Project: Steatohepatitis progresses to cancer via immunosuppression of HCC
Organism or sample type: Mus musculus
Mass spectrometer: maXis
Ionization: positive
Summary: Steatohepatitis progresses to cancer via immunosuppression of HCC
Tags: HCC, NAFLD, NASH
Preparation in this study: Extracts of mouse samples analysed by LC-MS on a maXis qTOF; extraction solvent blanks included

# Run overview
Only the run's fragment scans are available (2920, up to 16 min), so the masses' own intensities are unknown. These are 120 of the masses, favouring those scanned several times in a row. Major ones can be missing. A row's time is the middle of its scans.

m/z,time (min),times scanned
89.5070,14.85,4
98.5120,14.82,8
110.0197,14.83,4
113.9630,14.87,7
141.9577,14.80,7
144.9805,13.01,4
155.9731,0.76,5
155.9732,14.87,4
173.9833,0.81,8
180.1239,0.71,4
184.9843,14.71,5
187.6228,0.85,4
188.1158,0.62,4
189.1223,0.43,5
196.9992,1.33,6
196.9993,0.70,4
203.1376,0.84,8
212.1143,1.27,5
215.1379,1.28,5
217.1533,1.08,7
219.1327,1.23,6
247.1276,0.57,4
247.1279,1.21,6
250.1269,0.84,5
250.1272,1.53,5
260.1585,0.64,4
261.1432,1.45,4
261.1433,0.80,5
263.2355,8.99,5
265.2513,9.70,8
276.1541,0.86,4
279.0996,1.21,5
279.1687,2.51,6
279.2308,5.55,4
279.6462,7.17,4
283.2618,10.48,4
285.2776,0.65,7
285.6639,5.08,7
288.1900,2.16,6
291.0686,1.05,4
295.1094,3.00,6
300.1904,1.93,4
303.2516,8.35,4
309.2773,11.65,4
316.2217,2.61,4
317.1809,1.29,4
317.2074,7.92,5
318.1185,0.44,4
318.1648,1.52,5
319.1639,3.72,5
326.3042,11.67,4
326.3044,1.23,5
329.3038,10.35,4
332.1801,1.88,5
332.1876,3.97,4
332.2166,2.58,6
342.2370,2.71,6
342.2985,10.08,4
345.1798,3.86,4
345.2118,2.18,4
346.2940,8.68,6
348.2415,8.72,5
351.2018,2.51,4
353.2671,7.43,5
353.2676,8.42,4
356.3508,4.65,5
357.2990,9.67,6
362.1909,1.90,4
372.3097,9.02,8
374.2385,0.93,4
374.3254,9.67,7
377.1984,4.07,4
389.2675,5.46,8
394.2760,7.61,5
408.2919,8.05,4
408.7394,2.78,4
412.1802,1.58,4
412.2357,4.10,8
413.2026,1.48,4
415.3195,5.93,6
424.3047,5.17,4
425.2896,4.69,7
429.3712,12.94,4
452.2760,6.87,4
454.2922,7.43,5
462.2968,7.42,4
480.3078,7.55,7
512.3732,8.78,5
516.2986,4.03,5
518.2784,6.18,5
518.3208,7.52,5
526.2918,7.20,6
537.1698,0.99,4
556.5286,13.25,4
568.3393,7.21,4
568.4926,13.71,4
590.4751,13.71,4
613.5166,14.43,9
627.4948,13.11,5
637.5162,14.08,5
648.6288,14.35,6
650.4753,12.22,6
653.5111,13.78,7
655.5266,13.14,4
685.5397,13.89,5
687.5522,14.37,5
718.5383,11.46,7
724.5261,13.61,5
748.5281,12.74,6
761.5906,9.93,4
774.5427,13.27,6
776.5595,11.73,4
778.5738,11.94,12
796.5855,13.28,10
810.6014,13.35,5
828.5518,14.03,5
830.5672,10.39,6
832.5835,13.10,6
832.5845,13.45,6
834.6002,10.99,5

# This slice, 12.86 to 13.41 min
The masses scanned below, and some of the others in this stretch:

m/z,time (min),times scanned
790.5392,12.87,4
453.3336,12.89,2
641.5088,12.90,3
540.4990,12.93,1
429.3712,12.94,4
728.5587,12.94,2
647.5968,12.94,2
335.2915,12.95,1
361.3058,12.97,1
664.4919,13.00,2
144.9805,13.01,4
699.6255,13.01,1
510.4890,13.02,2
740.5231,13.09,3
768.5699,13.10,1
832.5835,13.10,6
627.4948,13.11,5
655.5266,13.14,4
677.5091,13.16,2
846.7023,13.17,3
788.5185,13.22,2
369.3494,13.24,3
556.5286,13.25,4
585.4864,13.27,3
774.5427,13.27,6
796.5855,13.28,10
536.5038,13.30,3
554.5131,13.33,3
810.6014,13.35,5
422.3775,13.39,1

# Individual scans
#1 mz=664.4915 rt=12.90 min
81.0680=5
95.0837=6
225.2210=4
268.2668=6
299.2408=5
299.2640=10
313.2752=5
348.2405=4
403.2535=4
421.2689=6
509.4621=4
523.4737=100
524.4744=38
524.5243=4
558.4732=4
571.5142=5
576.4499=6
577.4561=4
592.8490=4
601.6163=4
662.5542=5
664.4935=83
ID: Fragments are those of a phosphatidylethanolamine. Mass fits PE 30:0, C35H70NO8P, as [M+H]+. Sum composition; the individual chains are not resolved.
Peak formulas, by exact mass:
- 81.0680 = C6H9+
- 95.0837 = C7H11+
- 421.2689 = C21H42O6P+
- 523.4737 = C33H63O4+
- 664.4935 = C35H71NO8P+ (precursor)

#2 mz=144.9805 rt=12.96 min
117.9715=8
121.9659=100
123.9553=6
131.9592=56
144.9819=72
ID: Reads as inorganic or metal-containing ion. This scan alone may not settle the call. Confidence 0.78.

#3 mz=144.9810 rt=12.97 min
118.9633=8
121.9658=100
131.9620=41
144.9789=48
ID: Reads as inorganic or metal-containing ion. Confidence 0.80.

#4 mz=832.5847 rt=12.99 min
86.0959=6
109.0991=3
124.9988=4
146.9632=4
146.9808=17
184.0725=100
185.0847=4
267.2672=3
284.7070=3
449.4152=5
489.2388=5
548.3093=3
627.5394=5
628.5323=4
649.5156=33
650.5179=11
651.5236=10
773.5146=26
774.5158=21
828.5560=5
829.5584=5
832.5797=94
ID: Best ion formula, uncertain: C46H84NNaO8P+. Confidence 0.61. Class: Glycerophospholipids.
Peak formulas, by exact mass:
- 86.0959 = C5H12N+
- 146.9808 = C2H5NaO4P+
- 449.4152 = C33H53+
- 832.5797 = C46H84NNaO8P+ (precursor)

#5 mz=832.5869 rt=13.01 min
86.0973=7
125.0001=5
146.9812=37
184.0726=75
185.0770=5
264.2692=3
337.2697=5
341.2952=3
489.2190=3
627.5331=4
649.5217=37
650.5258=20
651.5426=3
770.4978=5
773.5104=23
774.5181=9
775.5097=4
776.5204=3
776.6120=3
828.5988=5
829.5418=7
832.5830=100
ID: Best ion formula, uncertain: C46H84NNaO8P+. Confidence 0.61. Class: Glycerophospholipids.
Peak formulas, by exact mass:
- 86.0973 = C5H12N+
- 146.9812 = C2H5NaO4P+
- 264.2692 = C18H34N+
- 773.5104 = C43H75NaO8P+ (C3H9N lost)
- 776.5204 = C42H76NNaO8P+ (C4H8 lost)
- 832.5830 = C46H84NNaO8P+ (precursor)

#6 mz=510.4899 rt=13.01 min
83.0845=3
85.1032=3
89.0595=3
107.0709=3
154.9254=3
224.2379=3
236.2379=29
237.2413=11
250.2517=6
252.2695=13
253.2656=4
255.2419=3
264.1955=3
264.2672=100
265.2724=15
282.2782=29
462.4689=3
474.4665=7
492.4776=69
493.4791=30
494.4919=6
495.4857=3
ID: A weak lead: Cer 32:1;O2, C32H63NO3, [M+H]+. Confidence 0.56.
Peak formulas, by exact mass:
- 236.2379 = C16H30N+
- 250.2517 = C17H32N+
- 252.2695 = C17H34N+
- 264.2672 = C18H34N+
- 282.2782 = C18H36NO+
- 474.4665 = C32H60NO+ (2 H2O lost)
- 492.4776 = C32H62NO2+ (H2O lost)

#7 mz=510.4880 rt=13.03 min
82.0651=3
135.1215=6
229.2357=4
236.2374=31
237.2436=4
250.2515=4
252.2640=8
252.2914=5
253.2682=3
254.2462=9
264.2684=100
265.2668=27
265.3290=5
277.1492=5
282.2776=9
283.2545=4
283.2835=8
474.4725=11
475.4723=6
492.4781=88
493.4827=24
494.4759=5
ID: Lipid: Cer 32:1;O2 (C32H63NO3, [M+H]+).
Peak formulas, by exact mass:
- 236.2374 = C16H30N+
- 254.2462 = C16H32NO+
- 264.2684 = C18H34N+
- 282.2776 = C18H36NO+
- 492.4781 = C32H62NO2+ (H2O lost)

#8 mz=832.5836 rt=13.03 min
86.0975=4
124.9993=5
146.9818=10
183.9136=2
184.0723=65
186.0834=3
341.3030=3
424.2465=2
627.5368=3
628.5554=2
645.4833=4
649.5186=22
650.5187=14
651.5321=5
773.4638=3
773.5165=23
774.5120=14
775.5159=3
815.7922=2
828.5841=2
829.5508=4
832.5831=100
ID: Best ion formula, uncertain: C46H84NNaO8P+. Confidence 0.61. Class: Glycerophospholipids.
Peak formulas, by exact mass:
- 86.0975 = C5H12N+
- 146.9818 = C2H5NaO4P+
- 341.3030 = C21H41O3+
- 832.5831 = C46H84NNaO8P+ (precursor)

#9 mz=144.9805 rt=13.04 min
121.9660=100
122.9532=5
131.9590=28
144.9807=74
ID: Reads as inorganic or metal-containing ion. This scan alone may not settle the call. Confidence 0.78.

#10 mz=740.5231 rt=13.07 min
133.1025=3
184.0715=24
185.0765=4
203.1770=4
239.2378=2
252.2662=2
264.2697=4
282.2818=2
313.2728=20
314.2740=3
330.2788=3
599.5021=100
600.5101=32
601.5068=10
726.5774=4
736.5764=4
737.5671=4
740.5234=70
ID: Composition C41H75NO8P+; not identified further. Confidence 1.00. Class: Glycerophospholipids.
Peak formulas, by exact mass:
- 184.0715 = C5H15NO4P+
- 203.1770 = C15H23+
- 313.2728 = C19H37O3+
- 599.5021 = C39H67O4+
- 600.5101 = C35H71NO4P+
- 740.5234 = C41H75NO8P+ (precursor)

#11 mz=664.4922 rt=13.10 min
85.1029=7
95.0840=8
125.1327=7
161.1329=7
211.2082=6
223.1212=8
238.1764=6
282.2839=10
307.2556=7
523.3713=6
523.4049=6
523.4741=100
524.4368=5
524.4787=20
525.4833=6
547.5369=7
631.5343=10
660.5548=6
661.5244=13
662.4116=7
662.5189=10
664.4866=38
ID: phosphatidylethanolamine; PE 30:0; C35H70NO8P; [M+H]+. Only the total of carbons and double bonds is known.
Peak formulas, by exact mass:
- 95.0840 = C7H11+
- 125.1327 = C9H17+
- 161.1329 = C12H17+
- 523.3713 = C27H56O7P+
- 523.4741 = C33H63O4+
- 524.4368 = C28H63NO5P+
- 664.4866 = C35H71NO8P+ (precursor)

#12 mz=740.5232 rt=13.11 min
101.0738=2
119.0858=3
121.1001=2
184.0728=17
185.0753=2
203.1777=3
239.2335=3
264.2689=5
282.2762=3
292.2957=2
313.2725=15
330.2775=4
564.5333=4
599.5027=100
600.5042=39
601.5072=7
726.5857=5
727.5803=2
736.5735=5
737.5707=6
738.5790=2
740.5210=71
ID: Composition C41H75NO8P+; not identified further. Confidence 1.00. Class: Glycerophospholipids.
Peak formulas, by exact mass:
- 184.0728 = C5H15NO4P+
- 264.2689 = C18H34N+
- 313.2725 = C19H37O3+
- 330.2775 = C22H36NO+
- 599.5027 = C39H67O4+
- 740.5210 = C41H75NO8P+ (precursor)

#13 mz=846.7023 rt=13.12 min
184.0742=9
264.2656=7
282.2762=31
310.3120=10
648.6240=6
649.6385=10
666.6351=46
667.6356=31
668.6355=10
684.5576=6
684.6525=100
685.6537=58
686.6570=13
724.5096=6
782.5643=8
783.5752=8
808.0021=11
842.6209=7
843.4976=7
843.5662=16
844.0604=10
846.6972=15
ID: Likely formula C48H95NO10 ([M+H]+, ion C48H96NO10+). Confidence 0.92. Class: Sphingolipids.
Peak formulas, by exact mass:
- 264.2656 = C18H34N+
- 282.2762 = C18H36NO+
- 310.3120 = C20H40NO+
- 648.6240 = C42H82NO3+
- 666.6351 = C42H84NO4+
- 667.6356 = C46H83O2+
- 668.6355 = C45H82NO2+
- 684.6525 = C42H86NO5+
- 846.6972 = C48H96NO10+ (precursor)

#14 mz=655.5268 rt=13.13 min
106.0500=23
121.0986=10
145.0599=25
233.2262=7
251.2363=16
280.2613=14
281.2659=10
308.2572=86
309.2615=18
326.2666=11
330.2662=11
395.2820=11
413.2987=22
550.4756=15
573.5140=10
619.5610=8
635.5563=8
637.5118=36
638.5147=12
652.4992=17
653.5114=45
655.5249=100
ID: Likely formula C37H70N2O7 ([M+H]+, ion C37H71N2O7+). Confidence 0.96. Class: Carboxylic acids and derivatives.
Structure candidates for C37H70N2O7 [M+H]+, most likely first:
- CC(C)CCCCCCCCCCCC(=O)OC(CCCCCCCCCCCC(C)C)CC(=O)NCC(=O)NC(CO)C(=O)O, p=0.49
- NAGlySer 15:0/17:0, CCCCCCCCCCCCCCC(=O)OC(CCCCCCCC)CCCCCCCC(=O)NCC(=O)NC(CO)C(=O)O, p=0.08
- CCCC(C)CCCCCCCCCC(CC(=O)NCC(=O)NC(CO)C(=O)O)OC(=O)CCCCCCCCCCCC(C)C, p=0.03
- none of these, p=0.40
Peak formulas, by exact mass:
- 106.0500 = C3H8NO3+
- 145.0599 = C5H9N2O3+
- 233.2262 = C17H29+
- 251.2363 = C17H31O+
- 280.2613 = C18H34NO+
- 308.2572 = C19H34NO2+
- 326.2666 = C19H36NO3+
- 413.2987 = C22H41N2O5+
- 550.4756 = C34H64NO4+
- 573.5140 = C33H69N2O5+ (C4H2O2 lost)
- 637.5118 = C37H69N2O6+ (H2O lost)
- 655.5249 = C37H71N2O7+ (precursor)

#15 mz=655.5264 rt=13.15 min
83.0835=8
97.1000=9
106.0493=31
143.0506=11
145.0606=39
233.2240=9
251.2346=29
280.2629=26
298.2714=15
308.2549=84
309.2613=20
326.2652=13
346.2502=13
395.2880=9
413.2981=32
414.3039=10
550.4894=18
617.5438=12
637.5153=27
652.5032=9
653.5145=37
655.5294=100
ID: Likely formula C37H70N2O7 ([M+H]+, ion C37H71N2O7+). Confidence 0.96. Class: Carboxylic acids and derivatives.
Structure candidates for C37H70N2O7 [M+H]+, most likely first:
- CC(C)CCCCCCCCCCCC(=O)OC(CCCCCCCCCCCC(C)C)CC(=O)NCC(=O)NC(CO)C(=O)O, p=0.49
- NAGlySer 15:0/17:0, CCCCCCCCCCCCCCC(=O)OC(CCCCCCCC)CCCCCCCC(=O)NCC(=O)NC(CO)C(=O)O, p=0.08
- CCCC(C)CCCCCCCCCC(CC(=O)NCC(=O)NC(CO)C(=O)O)OC(=O)CCCCCCCCCCCC(C)C, p=0.03
- none of these, p=0.40
Peak formulas, by exact mass:
- 97.1000 = C7H13+
- 106.0493 = C3H8NO3+
- 145.0606 = C5H9N2O3+
- 233.2240 = C17H29+
- 251.2346 = C17H31O+
- 280.2629 = C18H34NO+
- 298.2714 = C18H36NO2+
- 308.2549 = C19H34NO2+
- 326.2652 = C19H36NO3+
- 346.2502 = C25H32N+
- 395.2880 = C22H39N2O4+
- 413.2981 = C22H41N2O5+
- 637.5153 = C37H69N2O6+ (H2O lost)
- 655.5294 = C37H71N2O7+ (precursor)

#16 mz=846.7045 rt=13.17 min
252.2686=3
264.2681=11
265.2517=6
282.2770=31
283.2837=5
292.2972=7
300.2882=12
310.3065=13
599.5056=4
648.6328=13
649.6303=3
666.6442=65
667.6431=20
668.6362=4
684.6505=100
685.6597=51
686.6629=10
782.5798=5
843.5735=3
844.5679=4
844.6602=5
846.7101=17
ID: Likely formula C48H95NO10 ([M+H]+, ion C48H96NO10+). Confidence 0.96. Class: Sphingolipids.
Peak formulas, by exact mass:
- 264.2681 = C18H34N+
- 265.2517 = C18H33O+
- 282.2770 = C18H36NO+
- 292.2972 = C20H38N+
- 300.2882 = C18H38NO2+
- 310.3065 = C20H40NO+
- 684.6505 = C42H86NO5+

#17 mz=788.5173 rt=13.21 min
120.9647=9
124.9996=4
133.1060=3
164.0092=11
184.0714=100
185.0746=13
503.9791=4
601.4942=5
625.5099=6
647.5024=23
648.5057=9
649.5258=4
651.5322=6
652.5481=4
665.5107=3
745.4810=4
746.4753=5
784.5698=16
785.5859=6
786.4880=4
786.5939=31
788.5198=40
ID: Best ion formula, uncertain: C45H75NO8P+. Confidence 0.53. Class: Glycerophospholipids.
Peak formulas, by exact mass:
- 124.9996 = C2H6O4P+
- 164.0092 = C4H7NO4P+
- 184.0714 = C5H15NO4P+
- 647.5024 = C43H67O4+
- 651.5322 = C43H71O4+
- 745.4810 = C43H70O8P+ (C2H5N lost)
- 746.4753 = C42H69NO8P+ (C3H6 lost)
- 788.5198 = C45H75NO8P+ (precursor)

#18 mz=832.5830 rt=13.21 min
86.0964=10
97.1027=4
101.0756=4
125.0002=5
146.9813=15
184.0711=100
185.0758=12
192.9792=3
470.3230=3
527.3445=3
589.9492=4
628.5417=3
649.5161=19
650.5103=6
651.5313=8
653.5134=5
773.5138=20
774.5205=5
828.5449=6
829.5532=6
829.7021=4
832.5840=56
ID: Best ion formula, uncertain: C46H84NNaO8P+. Confidence 0.61. Class: Glycerophospholipids.
Peak formulas, by exact mass:
- 86.0964 = C5H12N+
- 146.9813 = C2H5NaO4P+
- 832.5840 = C46H84NNaO8P+ (precursor)

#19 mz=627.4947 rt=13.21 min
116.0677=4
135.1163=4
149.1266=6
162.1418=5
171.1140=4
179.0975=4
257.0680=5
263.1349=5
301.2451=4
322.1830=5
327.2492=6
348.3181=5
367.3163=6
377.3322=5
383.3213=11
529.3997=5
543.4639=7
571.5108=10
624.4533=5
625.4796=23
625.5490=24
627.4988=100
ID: Best ion formula, uncertain: C40H67O5+. This scan alone may not settle the call.

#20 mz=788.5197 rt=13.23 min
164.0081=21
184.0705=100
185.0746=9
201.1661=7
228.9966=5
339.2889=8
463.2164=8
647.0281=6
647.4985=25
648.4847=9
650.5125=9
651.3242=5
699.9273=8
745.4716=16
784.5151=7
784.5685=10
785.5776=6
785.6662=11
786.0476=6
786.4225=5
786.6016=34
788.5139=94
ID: Best ion formula, uncertain: C45H75NO8P+. Confidence 0.75. Class: Glycerophospholipids.
Peak formulas, by exact mass:
- 339.2889 = C21H39O3+
- 745.4716 = C43H70O8P+ (C2H5N lost)
- 788.5139 = C45H75NO8P+ (precursor)

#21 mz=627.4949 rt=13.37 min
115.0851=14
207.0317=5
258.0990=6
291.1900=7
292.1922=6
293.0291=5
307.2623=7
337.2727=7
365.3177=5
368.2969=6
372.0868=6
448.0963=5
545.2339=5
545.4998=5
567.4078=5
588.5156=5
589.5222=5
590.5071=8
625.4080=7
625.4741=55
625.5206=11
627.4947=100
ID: Best ion formula, uncertain: C40H67O5+. This scan alone may not settle the call.

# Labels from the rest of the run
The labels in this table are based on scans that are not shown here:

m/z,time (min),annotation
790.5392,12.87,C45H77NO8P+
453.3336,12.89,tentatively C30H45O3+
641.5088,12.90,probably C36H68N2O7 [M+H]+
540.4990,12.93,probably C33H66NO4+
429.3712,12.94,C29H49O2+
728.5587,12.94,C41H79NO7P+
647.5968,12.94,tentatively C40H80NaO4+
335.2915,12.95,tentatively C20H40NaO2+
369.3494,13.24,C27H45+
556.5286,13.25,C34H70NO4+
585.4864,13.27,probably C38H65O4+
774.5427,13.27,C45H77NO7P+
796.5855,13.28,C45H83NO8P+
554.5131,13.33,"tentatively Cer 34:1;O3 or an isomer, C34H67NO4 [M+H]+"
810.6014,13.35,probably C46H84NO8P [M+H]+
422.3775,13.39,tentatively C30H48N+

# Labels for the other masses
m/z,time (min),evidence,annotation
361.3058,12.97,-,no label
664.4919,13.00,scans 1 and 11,"PE 30:0, C35H70NO8P [M+H]+"
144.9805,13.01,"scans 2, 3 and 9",probably an inorganic or metal-containing ion
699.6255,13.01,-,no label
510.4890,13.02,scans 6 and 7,"Cer 32:1;O2, C32H63NO3 [M+H]+"
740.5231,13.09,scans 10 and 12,C41H75NO8P+
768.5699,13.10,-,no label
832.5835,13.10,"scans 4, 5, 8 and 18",tentatively C46H84NNaO8P+
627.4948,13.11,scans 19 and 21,tentatively C40H67O5+
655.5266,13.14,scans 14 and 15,probably C37H70N2O7 [M+H]+
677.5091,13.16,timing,probably [M+Na]+ of the molecule that gives 655.5266 (C37H70N2O7)
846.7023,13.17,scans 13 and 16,probably C48H95NO10 [M+H]+
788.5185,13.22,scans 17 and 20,tentatively C45H75NO8P+
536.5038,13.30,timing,probably [M+H-H2O]+ of the molecule that gives 554.5131 (tentatively Cer 34:1;O3 or an isomer)

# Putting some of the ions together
- At 13.14 min, 2 masses probably come from one molecule, C37H70N2O7: 655.5266 [M+H]+ and 677.5091 [M+Na]+.
- At 13.33 min, 2 masses probably come from one molecule, tentatively Cer 34:1;O3 or an isomer (C34H67NO4): 554.5131 [M+H]+ and 536.5038 [M+H-H2O]+.